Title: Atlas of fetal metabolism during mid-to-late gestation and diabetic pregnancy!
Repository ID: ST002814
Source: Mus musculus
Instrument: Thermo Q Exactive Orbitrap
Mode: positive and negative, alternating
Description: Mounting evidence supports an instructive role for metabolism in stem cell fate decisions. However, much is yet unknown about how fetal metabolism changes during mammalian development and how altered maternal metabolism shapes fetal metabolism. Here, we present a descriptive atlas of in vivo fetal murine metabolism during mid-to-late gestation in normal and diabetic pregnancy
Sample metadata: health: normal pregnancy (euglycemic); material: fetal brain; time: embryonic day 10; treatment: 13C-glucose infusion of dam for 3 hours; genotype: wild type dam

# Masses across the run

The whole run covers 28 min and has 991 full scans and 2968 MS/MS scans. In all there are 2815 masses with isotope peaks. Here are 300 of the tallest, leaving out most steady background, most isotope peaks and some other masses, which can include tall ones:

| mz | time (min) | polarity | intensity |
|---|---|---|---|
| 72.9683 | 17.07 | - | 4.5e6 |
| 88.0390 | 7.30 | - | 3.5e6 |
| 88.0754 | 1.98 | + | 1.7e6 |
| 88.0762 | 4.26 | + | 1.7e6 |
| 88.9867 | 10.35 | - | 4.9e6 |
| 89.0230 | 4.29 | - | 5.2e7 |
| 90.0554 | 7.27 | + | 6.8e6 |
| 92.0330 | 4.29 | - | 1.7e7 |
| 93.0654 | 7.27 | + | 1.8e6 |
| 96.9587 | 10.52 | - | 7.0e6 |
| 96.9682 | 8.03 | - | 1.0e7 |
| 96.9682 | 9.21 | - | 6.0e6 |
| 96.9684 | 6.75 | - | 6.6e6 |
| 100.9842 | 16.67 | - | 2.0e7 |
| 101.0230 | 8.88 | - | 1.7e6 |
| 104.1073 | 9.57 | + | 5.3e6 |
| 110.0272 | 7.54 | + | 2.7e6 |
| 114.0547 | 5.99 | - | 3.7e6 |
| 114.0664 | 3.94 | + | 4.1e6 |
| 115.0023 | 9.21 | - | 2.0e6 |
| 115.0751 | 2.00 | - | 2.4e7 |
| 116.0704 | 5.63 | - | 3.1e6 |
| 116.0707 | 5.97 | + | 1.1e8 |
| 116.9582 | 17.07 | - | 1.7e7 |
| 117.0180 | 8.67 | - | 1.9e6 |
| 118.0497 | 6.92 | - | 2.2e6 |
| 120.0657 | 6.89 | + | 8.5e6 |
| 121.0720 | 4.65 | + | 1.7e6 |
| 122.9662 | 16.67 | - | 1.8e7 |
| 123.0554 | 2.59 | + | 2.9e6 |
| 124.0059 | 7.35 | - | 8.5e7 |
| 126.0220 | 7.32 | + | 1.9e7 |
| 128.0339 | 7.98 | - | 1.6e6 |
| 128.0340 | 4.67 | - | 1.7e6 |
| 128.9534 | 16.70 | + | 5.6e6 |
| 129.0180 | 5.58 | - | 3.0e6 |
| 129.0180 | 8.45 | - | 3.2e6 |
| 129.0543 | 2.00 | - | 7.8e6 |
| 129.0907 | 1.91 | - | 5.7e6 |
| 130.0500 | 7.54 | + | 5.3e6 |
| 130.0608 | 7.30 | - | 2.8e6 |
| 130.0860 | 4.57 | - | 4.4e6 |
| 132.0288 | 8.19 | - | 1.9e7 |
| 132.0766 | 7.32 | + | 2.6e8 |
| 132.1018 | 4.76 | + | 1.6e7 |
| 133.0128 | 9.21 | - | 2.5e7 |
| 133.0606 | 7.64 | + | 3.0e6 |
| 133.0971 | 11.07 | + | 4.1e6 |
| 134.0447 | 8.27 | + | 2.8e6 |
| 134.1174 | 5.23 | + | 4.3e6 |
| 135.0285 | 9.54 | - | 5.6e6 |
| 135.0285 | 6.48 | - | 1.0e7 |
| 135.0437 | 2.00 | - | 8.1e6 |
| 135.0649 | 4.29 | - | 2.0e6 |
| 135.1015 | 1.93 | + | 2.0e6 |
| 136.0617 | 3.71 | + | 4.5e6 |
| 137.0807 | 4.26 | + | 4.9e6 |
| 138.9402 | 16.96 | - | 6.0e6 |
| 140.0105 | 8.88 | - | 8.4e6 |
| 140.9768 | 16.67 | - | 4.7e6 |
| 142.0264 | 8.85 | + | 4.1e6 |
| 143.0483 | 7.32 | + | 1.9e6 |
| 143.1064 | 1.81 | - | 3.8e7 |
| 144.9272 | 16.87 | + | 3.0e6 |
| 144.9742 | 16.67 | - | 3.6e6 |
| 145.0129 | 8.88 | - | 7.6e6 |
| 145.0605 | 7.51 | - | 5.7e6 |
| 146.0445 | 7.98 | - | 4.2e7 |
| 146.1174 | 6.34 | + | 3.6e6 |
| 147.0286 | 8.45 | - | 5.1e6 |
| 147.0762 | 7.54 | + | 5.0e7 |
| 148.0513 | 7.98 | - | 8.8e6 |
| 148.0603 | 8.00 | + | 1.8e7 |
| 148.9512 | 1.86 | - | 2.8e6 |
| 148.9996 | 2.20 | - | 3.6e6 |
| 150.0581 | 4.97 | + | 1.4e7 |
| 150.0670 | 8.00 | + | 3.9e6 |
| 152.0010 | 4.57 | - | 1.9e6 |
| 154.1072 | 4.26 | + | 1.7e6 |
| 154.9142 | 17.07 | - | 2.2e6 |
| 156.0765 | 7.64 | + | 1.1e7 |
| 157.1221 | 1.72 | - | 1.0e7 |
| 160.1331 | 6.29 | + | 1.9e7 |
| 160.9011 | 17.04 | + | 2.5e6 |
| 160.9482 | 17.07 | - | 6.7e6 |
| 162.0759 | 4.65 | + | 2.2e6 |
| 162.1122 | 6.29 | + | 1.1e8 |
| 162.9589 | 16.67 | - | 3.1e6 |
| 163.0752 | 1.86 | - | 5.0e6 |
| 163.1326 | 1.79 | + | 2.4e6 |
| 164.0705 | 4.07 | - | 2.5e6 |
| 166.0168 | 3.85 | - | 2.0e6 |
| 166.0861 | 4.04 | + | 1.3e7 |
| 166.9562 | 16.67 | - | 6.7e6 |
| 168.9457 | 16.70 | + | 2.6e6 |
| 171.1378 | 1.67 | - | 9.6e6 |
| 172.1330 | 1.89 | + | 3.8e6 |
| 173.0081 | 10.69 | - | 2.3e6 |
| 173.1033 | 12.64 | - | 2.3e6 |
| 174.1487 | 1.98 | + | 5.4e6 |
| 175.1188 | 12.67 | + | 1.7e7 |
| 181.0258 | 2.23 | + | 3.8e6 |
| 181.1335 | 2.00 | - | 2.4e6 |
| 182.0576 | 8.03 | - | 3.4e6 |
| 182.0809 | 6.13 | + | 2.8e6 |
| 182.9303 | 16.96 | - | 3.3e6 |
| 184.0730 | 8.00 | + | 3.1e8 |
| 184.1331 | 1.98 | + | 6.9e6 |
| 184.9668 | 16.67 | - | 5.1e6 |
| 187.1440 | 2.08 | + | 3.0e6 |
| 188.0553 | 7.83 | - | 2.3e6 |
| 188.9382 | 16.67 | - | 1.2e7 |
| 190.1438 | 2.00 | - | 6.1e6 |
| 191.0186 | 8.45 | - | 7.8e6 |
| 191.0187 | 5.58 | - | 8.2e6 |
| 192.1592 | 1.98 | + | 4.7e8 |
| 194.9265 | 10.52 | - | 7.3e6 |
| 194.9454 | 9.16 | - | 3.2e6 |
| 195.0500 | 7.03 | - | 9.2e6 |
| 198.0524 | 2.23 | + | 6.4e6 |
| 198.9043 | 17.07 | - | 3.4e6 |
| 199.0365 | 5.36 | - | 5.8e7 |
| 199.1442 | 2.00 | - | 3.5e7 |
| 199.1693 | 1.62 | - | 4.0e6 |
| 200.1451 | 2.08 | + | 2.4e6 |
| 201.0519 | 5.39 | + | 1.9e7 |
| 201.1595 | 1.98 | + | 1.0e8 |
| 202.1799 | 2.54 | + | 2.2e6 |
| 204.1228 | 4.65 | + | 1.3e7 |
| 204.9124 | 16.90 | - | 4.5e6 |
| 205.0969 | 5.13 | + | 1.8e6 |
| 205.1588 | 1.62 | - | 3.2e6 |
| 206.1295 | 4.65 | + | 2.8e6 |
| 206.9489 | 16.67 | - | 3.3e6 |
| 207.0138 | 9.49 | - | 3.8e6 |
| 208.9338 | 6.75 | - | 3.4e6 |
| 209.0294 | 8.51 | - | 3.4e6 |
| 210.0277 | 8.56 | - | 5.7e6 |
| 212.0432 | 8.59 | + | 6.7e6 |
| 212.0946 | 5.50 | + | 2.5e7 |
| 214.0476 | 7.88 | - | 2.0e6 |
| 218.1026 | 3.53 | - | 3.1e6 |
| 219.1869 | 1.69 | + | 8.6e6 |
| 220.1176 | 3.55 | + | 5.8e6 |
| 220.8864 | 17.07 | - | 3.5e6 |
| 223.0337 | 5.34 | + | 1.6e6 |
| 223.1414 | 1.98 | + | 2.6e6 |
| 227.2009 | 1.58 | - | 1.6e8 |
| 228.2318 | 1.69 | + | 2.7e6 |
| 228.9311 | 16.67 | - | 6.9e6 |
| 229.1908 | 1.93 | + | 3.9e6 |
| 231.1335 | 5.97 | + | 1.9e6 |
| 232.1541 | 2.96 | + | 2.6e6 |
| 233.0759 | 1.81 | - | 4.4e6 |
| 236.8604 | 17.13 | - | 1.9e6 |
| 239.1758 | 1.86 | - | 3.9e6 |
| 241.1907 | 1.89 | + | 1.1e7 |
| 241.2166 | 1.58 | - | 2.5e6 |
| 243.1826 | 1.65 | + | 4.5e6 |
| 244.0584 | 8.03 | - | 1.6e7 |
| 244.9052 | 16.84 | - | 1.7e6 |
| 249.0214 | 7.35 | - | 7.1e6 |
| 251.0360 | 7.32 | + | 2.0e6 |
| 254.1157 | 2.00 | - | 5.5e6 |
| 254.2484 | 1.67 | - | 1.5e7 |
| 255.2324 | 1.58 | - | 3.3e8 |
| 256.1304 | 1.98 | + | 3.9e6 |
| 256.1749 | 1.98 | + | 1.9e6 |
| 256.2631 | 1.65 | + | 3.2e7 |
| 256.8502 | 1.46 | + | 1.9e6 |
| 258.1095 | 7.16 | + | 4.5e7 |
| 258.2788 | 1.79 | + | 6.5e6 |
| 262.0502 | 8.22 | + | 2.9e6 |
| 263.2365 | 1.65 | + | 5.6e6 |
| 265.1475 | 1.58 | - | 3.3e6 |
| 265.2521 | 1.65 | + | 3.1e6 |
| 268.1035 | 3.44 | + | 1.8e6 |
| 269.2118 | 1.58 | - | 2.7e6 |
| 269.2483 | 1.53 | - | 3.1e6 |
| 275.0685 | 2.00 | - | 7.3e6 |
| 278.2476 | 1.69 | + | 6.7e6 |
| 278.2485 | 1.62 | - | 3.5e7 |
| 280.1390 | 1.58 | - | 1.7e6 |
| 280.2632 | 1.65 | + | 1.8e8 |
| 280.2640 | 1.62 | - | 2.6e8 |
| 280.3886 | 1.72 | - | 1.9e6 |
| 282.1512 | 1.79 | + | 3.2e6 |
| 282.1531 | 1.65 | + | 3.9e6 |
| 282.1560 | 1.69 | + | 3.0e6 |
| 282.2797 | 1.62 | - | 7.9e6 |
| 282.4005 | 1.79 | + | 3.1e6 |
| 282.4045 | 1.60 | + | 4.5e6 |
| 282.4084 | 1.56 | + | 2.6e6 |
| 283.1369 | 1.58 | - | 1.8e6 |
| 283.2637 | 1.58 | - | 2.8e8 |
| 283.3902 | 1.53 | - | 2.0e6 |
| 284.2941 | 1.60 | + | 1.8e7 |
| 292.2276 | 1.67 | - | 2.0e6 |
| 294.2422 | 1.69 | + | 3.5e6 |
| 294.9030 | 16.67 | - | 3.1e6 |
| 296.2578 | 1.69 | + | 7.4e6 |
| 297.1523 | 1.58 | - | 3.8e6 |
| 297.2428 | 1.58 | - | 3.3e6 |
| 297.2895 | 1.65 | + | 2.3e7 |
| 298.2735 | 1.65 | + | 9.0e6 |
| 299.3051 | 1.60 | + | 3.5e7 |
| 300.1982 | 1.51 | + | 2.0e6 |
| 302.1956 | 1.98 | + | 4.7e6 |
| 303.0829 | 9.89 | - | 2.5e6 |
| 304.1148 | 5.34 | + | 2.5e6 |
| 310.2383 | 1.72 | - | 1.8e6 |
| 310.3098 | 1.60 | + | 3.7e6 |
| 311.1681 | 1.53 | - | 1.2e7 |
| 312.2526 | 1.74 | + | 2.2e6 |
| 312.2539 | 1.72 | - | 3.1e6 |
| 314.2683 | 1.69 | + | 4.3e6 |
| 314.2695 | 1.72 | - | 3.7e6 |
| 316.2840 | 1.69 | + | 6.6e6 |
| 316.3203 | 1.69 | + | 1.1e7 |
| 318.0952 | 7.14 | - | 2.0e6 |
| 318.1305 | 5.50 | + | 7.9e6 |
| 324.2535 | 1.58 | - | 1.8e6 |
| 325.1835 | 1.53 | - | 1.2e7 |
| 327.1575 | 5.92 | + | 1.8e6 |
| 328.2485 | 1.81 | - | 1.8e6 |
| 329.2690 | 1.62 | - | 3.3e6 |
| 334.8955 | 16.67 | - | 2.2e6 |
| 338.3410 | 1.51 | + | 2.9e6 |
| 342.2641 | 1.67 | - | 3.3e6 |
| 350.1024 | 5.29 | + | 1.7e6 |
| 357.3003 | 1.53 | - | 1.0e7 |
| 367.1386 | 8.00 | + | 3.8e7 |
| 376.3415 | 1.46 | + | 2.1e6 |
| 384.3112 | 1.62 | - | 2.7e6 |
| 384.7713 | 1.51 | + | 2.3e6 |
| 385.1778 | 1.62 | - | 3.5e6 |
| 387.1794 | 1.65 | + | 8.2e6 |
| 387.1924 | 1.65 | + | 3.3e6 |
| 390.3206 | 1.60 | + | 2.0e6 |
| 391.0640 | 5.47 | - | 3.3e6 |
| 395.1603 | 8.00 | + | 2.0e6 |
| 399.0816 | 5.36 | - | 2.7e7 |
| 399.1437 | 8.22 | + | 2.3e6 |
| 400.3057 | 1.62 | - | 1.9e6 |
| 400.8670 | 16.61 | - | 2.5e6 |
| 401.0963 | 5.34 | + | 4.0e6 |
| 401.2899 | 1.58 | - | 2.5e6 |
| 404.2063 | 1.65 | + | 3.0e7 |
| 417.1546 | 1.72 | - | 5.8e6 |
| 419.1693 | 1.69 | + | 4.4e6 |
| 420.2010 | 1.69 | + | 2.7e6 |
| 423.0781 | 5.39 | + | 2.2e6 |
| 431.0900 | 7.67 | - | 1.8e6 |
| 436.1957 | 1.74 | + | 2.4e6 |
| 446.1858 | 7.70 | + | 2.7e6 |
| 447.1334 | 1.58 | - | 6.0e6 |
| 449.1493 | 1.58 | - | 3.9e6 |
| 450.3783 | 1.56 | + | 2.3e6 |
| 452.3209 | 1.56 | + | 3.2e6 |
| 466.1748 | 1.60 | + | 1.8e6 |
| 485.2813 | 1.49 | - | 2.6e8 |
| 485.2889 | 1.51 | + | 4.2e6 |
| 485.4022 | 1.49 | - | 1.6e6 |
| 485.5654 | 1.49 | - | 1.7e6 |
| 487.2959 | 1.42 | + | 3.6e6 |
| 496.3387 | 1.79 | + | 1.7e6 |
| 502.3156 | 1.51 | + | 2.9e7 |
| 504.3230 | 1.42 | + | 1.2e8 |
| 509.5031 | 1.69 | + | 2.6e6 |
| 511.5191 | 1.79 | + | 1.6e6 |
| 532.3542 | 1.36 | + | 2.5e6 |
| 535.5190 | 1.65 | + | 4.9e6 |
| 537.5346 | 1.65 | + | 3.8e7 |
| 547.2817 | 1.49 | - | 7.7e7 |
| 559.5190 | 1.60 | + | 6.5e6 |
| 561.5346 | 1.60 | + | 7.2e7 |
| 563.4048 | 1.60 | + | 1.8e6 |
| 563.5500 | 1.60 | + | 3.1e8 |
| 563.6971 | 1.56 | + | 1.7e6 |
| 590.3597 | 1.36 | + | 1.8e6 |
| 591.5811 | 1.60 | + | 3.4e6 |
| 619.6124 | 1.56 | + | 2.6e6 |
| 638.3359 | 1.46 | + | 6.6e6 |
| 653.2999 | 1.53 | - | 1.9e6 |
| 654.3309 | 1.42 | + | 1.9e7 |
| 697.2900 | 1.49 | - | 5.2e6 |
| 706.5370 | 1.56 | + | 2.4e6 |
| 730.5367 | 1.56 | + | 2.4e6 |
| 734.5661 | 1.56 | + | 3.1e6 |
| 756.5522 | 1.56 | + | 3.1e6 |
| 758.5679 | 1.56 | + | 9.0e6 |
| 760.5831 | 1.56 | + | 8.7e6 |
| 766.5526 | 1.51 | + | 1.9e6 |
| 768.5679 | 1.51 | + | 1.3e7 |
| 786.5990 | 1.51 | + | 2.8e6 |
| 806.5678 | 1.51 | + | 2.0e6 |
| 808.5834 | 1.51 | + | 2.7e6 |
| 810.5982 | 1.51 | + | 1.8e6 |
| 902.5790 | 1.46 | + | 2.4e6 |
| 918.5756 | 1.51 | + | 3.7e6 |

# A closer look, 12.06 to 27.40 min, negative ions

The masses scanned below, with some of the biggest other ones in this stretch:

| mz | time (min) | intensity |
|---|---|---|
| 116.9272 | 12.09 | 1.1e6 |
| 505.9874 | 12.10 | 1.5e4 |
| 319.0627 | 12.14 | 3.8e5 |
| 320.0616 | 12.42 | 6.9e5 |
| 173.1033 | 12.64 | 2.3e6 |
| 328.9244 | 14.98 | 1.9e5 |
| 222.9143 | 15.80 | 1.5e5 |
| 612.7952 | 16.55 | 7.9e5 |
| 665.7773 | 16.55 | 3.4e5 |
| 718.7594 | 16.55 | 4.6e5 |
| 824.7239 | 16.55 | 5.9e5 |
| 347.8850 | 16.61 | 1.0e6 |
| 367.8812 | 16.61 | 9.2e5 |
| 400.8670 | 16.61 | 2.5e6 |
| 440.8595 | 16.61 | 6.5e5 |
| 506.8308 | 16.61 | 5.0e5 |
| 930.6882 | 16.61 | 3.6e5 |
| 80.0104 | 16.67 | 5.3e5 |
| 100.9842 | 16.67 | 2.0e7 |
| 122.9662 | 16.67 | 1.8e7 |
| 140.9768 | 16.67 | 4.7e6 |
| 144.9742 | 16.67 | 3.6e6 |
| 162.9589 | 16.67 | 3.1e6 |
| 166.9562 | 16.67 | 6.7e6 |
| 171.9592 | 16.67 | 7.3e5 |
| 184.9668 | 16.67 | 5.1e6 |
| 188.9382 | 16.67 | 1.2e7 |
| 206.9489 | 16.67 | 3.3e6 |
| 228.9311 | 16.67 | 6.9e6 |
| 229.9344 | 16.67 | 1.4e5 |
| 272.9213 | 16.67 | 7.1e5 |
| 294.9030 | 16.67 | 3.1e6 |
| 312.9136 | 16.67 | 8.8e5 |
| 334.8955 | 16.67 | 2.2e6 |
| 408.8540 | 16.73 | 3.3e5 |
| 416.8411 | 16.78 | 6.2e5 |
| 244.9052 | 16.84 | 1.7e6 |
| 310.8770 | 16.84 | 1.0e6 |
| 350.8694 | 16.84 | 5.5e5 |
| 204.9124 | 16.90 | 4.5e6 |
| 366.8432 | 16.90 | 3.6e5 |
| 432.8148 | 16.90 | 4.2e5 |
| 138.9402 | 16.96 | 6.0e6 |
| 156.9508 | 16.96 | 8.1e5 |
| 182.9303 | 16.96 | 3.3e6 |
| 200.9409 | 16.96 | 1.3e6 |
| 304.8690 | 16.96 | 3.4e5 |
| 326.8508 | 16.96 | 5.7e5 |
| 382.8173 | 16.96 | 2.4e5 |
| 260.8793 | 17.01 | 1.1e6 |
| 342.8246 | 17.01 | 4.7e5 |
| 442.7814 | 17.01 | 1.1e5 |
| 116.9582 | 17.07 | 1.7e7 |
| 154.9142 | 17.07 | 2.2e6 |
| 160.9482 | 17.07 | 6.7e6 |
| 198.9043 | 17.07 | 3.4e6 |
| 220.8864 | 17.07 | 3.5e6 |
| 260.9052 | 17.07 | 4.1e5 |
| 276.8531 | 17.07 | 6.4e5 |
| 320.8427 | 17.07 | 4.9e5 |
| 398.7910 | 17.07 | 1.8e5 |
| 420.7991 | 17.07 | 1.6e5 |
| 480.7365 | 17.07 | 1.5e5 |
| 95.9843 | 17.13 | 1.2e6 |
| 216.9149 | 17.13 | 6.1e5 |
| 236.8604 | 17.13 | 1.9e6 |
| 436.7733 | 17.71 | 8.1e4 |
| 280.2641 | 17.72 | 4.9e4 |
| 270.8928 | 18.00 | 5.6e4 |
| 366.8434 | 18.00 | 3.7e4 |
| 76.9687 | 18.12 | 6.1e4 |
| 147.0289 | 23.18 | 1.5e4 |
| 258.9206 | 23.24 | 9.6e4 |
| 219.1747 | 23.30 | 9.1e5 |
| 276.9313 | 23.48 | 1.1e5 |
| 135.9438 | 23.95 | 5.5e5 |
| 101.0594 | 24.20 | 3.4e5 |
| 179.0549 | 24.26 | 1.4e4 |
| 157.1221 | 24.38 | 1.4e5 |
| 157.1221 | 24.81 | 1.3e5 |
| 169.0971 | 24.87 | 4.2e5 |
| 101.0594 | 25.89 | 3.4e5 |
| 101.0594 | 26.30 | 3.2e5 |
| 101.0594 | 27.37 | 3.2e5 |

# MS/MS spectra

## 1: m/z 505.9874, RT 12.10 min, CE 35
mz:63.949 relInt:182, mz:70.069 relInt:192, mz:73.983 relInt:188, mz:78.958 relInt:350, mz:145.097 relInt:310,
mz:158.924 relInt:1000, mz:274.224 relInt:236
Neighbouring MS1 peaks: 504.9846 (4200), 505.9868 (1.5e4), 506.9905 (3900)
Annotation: The ion is C10H15N5O13P3-. Much of the strong signal is not assigned to this ion.

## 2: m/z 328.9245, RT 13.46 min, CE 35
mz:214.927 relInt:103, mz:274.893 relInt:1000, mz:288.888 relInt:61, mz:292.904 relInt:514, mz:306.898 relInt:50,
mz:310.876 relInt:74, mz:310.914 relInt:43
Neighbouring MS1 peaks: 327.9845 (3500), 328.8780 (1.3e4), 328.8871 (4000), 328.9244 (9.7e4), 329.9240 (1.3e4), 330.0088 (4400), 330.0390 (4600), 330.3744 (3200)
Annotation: Likely inorganic or metal-containing ion.

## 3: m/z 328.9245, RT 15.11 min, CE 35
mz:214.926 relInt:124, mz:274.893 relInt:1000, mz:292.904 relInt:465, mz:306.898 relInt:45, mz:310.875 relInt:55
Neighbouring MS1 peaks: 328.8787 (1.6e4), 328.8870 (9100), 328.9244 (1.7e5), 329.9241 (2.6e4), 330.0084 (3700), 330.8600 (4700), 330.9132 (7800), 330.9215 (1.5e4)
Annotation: Likely inorganic or metal-containing ion.

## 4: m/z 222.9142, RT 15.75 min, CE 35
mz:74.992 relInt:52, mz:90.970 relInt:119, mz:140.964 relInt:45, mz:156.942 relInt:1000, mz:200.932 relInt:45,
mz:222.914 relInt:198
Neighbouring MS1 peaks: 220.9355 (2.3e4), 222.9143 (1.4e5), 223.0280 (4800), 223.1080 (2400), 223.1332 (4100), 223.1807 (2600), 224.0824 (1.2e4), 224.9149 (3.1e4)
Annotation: Likely inorganic or metal-containing ion.

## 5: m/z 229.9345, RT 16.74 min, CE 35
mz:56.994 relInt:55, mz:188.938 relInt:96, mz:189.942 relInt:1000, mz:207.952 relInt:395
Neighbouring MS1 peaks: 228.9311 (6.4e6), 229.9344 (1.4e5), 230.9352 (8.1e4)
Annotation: Likely inorganic or metal-containing ion.

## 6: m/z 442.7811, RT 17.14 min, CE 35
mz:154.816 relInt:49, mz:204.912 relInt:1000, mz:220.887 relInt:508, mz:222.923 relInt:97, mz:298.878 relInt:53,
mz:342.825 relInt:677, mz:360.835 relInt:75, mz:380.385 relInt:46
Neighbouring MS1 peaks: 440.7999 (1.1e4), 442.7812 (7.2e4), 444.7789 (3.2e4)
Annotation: Likely inorganic or metal-containing ion.

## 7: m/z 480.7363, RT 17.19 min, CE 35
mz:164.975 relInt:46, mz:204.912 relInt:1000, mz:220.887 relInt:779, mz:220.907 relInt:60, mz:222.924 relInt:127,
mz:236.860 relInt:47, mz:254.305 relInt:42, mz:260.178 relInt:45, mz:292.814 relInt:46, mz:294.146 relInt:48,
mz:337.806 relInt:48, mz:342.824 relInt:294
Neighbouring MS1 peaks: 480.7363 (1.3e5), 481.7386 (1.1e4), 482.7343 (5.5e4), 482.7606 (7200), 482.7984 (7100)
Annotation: Likely inorganic or metal-containing ion.

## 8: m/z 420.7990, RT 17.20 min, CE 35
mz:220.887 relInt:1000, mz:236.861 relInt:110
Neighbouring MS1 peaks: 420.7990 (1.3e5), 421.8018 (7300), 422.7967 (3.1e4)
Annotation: Likely inorganic or metal-containing ion.

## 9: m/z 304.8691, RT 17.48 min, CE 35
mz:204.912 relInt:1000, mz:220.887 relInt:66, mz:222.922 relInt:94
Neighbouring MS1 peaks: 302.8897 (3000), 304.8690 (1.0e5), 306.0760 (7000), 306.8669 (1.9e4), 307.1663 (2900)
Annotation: Likely inorganic or metal-containing ion.

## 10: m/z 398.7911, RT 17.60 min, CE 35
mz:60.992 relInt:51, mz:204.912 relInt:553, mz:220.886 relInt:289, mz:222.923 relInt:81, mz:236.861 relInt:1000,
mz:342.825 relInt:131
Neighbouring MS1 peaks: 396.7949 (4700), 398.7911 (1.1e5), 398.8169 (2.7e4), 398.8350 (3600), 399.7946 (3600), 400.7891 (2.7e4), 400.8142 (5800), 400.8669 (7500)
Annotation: Likely inorganic or metal-containing ion.

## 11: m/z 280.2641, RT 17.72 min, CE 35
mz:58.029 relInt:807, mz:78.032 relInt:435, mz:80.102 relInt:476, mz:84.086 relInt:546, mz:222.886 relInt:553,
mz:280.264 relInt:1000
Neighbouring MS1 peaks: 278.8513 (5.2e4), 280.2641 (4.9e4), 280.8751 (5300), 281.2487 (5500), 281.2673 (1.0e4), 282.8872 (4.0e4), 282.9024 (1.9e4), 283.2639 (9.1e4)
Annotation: Ion formula probably C18H34NO-. Much of the strong signal is not assigned to this ion.

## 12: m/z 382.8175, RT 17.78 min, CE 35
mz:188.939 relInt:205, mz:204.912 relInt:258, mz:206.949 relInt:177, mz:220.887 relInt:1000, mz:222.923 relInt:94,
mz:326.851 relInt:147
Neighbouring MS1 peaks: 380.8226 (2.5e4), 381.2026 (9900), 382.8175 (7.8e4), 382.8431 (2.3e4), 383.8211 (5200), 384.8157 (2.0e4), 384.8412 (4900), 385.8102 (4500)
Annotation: Likely inorganic or metal-containing ion.

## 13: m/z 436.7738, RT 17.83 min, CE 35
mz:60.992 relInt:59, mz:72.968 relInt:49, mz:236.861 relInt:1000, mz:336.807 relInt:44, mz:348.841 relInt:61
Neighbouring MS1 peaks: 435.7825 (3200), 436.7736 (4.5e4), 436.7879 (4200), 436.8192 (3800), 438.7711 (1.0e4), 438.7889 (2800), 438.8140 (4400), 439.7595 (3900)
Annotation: Likely inorganic or metal-containing ion. This scan alone may not settle the call.

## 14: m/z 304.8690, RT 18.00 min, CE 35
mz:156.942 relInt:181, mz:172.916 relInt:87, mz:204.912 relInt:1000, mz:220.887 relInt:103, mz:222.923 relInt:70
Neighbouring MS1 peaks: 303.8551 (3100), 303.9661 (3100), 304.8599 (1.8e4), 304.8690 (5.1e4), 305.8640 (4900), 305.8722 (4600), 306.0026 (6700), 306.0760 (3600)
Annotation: Likely inorganic or metal-containing ion.

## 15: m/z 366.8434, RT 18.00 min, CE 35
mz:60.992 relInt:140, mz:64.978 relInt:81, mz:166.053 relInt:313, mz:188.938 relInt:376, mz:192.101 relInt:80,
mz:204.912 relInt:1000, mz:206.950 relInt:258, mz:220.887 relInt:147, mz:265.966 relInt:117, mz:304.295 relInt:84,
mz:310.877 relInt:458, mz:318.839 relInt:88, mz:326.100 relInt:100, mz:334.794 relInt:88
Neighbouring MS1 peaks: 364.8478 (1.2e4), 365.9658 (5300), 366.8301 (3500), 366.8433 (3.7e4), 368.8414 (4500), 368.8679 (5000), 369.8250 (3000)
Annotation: Likely inorganic or metal-containing ion.

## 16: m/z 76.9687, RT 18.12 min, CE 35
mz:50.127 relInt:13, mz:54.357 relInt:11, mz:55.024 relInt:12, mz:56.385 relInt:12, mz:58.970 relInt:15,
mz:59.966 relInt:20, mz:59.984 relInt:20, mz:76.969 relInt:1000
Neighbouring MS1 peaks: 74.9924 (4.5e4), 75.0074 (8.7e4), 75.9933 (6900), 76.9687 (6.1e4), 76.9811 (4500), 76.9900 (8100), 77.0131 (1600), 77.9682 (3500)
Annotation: Likely inorganic or metal-containing ion. This scan alone may not settle the call.

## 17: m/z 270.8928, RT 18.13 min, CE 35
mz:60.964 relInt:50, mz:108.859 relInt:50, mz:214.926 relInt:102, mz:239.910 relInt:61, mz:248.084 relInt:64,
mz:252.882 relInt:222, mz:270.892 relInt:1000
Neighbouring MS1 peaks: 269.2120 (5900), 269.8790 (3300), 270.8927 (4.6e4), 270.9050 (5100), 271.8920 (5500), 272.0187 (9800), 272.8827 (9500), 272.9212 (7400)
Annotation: Likely inorganic or metal-containing ion.

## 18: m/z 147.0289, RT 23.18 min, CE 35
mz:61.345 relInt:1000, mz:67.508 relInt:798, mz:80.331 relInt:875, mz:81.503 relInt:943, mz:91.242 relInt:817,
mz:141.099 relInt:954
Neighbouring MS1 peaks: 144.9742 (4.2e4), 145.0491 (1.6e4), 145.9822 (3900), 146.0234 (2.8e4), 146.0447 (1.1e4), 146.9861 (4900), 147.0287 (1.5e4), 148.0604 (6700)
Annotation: Ion formula probably C5H7O5-. This scan alone may not settle the call. Much of the strong signal is not assigned to this ion.

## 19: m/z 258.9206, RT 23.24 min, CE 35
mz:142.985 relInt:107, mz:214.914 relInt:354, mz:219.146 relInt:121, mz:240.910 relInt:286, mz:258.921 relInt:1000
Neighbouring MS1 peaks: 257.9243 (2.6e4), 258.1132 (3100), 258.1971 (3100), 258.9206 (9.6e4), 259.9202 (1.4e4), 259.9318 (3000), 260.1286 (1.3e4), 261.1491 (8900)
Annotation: Likely inorganic or metal-containing ion.

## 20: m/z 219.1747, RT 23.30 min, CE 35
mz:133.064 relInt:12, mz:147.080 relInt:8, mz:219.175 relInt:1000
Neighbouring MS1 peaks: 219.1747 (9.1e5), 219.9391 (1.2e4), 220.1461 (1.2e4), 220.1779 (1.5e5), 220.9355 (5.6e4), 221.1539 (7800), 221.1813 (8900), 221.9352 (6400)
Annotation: Ion formula probably C15H23O-.

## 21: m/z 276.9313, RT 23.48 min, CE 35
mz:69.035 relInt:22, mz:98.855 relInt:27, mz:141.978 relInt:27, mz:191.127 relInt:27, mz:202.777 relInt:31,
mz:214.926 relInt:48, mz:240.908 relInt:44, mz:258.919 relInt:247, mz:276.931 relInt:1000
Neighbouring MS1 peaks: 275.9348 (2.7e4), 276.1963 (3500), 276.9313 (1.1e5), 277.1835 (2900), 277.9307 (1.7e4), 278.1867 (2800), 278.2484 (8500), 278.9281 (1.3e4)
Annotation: Likely inorganic or metal-containing ion.

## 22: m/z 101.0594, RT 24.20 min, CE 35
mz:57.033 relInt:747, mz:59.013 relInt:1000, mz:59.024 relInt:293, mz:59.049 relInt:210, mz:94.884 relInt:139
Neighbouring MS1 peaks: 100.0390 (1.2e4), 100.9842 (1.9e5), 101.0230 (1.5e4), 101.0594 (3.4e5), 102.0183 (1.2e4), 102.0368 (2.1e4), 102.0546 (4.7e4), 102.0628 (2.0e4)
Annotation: Neutral losses: C2H2O to 59.049, C3H6 to 59.013. No formula scored well. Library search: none.

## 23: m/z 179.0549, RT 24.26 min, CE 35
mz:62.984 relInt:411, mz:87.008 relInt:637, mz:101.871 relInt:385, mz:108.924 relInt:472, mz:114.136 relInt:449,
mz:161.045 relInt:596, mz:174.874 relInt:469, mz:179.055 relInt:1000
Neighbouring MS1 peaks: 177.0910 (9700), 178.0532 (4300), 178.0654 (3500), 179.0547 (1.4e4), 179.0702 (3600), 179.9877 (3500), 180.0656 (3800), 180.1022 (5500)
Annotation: Ion formula probably C6H11O6-. This scan alone may not settle the call.

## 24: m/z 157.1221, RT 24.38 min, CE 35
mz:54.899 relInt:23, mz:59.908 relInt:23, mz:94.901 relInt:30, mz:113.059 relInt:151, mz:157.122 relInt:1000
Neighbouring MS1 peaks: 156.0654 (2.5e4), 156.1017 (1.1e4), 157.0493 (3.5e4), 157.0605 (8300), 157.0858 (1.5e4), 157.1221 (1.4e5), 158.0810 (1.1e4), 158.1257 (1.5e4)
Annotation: Ion formula probably C9H17O2-. This scan alone may not settle the call.

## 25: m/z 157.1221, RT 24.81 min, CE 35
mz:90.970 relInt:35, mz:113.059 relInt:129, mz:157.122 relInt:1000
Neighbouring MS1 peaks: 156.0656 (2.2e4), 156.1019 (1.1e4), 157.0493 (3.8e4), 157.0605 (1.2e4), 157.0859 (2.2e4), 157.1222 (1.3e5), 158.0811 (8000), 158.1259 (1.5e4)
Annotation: The ion is C9H17O2-. This scan alone may not settle the call.

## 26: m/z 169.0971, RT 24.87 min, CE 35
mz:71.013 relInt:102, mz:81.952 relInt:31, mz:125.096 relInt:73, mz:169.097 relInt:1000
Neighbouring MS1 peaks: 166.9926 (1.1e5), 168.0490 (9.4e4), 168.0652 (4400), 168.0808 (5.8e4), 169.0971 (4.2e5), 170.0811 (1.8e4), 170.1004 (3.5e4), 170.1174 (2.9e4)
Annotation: Ion formula probably C8H13N2O2-. This spectrum alone may not be enough to confirm it.

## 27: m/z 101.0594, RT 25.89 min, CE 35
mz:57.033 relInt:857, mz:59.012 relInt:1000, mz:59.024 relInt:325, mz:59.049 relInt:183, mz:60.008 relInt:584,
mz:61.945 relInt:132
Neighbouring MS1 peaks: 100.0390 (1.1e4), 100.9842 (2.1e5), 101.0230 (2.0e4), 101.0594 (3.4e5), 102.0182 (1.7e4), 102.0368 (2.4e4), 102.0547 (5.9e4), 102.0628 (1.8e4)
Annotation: Neutral losses: C2H2O to 59.049, C3H6 to 59.012. No formula scored well. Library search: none.

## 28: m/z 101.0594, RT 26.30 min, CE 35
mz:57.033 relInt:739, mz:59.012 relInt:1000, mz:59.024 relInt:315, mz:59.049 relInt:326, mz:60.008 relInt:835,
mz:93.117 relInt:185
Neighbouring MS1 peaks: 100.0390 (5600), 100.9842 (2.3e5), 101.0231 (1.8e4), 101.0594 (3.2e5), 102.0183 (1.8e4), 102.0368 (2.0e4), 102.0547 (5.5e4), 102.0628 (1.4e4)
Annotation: Neutral losses: C2H2O to 59.049, C3H6 to 59.012. No formula scored well. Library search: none.

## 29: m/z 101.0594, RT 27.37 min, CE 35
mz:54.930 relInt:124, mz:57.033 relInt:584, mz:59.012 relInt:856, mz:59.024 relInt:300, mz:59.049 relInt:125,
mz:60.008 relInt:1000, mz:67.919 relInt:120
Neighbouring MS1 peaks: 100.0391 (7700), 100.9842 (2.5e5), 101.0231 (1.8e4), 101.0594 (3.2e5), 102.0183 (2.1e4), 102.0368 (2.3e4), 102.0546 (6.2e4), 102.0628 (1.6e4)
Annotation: Neutral losses: C2H2O to 59.049, C3H6 to 59.012. No formula scored well. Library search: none.

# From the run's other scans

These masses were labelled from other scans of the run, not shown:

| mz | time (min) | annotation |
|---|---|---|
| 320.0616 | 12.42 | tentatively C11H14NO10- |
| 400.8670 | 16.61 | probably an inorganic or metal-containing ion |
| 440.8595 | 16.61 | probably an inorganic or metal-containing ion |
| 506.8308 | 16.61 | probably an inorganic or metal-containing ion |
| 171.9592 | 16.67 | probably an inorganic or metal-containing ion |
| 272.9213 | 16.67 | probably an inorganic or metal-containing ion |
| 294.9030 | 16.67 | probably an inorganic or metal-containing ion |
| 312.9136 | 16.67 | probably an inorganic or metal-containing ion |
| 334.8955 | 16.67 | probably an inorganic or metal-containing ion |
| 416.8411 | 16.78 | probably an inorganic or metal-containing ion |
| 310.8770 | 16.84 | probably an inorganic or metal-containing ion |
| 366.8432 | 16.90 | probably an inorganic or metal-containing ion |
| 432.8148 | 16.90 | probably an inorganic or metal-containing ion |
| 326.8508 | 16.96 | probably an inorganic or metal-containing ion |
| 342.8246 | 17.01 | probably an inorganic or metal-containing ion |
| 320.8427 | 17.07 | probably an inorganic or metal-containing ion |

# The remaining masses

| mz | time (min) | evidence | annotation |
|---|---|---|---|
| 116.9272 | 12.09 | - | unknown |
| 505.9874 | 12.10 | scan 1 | probably C10H15N5O13P3- (the spectrum may be mixed) |
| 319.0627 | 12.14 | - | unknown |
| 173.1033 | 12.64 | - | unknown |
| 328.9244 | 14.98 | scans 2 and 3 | probably an inorganic or metal-containing ion |
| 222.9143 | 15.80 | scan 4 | probably an inorganic or metal-containing ion |
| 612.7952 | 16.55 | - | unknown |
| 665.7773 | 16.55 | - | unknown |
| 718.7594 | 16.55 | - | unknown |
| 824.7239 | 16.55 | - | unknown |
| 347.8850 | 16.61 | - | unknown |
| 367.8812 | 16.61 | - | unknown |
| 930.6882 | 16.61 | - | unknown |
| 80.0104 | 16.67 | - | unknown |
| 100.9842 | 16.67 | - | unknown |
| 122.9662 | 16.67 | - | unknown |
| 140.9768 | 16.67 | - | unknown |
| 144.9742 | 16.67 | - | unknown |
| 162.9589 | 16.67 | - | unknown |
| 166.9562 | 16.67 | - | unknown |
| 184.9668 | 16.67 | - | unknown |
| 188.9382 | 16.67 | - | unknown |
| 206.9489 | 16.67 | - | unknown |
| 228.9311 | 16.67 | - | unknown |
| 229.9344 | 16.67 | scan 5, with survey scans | probably an isotope peak of 228.9311 |
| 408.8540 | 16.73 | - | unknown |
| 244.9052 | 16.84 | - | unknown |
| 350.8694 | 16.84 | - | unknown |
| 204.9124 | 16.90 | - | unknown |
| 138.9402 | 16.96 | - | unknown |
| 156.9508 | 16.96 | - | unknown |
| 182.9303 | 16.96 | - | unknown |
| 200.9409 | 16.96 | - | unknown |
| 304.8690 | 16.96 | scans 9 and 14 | probably an inorganic or metal-containing ion |
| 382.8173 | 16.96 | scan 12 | probably an inorganic or metal-containing ion |
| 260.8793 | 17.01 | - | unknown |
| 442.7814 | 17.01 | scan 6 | probably an inorganic or metal-containing ion |
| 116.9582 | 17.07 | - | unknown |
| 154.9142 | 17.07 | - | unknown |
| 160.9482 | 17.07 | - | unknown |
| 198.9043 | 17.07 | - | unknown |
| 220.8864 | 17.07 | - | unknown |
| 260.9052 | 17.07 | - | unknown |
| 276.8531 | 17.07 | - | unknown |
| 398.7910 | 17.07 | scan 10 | probably an inorganic or metal-containing ion |
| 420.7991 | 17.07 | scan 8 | probably an inorganic or metal-containing ion |
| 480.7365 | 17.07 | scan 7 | probably an inorganic or metal-containing ion |
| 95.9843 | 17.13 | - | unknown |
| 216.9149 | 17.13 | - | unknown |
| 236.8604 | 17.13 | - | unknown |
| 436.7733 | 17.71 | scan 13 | probably an inorganic or metal-containing ion |
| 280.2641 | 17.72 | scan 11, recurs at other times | tentatively C18H34NO- (the spectrum may be mixed) (perhaps background, or a peak's tail) |
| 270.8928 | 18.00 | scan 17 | probably an inorganic or metal-containing ion |
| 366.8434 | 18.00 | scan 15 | probably an inorganic or metal-containing ion |
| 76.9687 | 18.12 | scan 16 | probably an inorganic or metal-containing ion |
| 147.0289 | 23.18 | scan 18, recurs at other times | tentatively C5H7O5- (the spectrum may be mixed) (perhaps background, or a peak's tail) |
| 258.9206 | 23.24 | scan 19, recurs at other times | probably an inorganic or metal-containing ion (perhaps background, or a peak's tail) |
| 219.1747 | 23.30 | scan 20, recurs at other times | tentatively C15H23O- (perhaps background, or a peak's tail) |
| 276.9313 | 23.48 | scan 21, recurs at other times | probably an inorganic or metal-containing ion (perhaps background, or a peak's tail) |
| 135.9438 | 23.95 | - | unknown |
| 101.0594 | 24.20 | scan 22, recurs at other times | unknown (perhaps background, or a peak's tail) |
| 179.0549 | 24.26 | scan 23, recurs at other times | tentatively C6H11O6- (perhaps background, or a peak's tail) |
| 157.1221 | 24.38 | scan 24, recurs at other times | tentatively C9H17O2- (perhaps background, or a peak's tail) |
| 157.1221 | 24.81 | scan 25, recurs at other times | probably C9H17O2- (perhaps background, or a peak's tail) |
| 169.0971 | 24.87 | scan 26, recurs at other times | tentatively C8H13N2O2- (perhaps background, or a peak's tail) |
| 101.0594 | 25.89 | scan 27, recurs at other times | unknown (perhaps background, or a peak's tail) |
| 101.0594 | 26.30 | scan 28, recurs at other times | unknown (perhaps background, or a peak's tail) |
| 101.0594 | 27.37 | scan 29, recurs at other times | unknown (perhaps background, or a peak's tail) |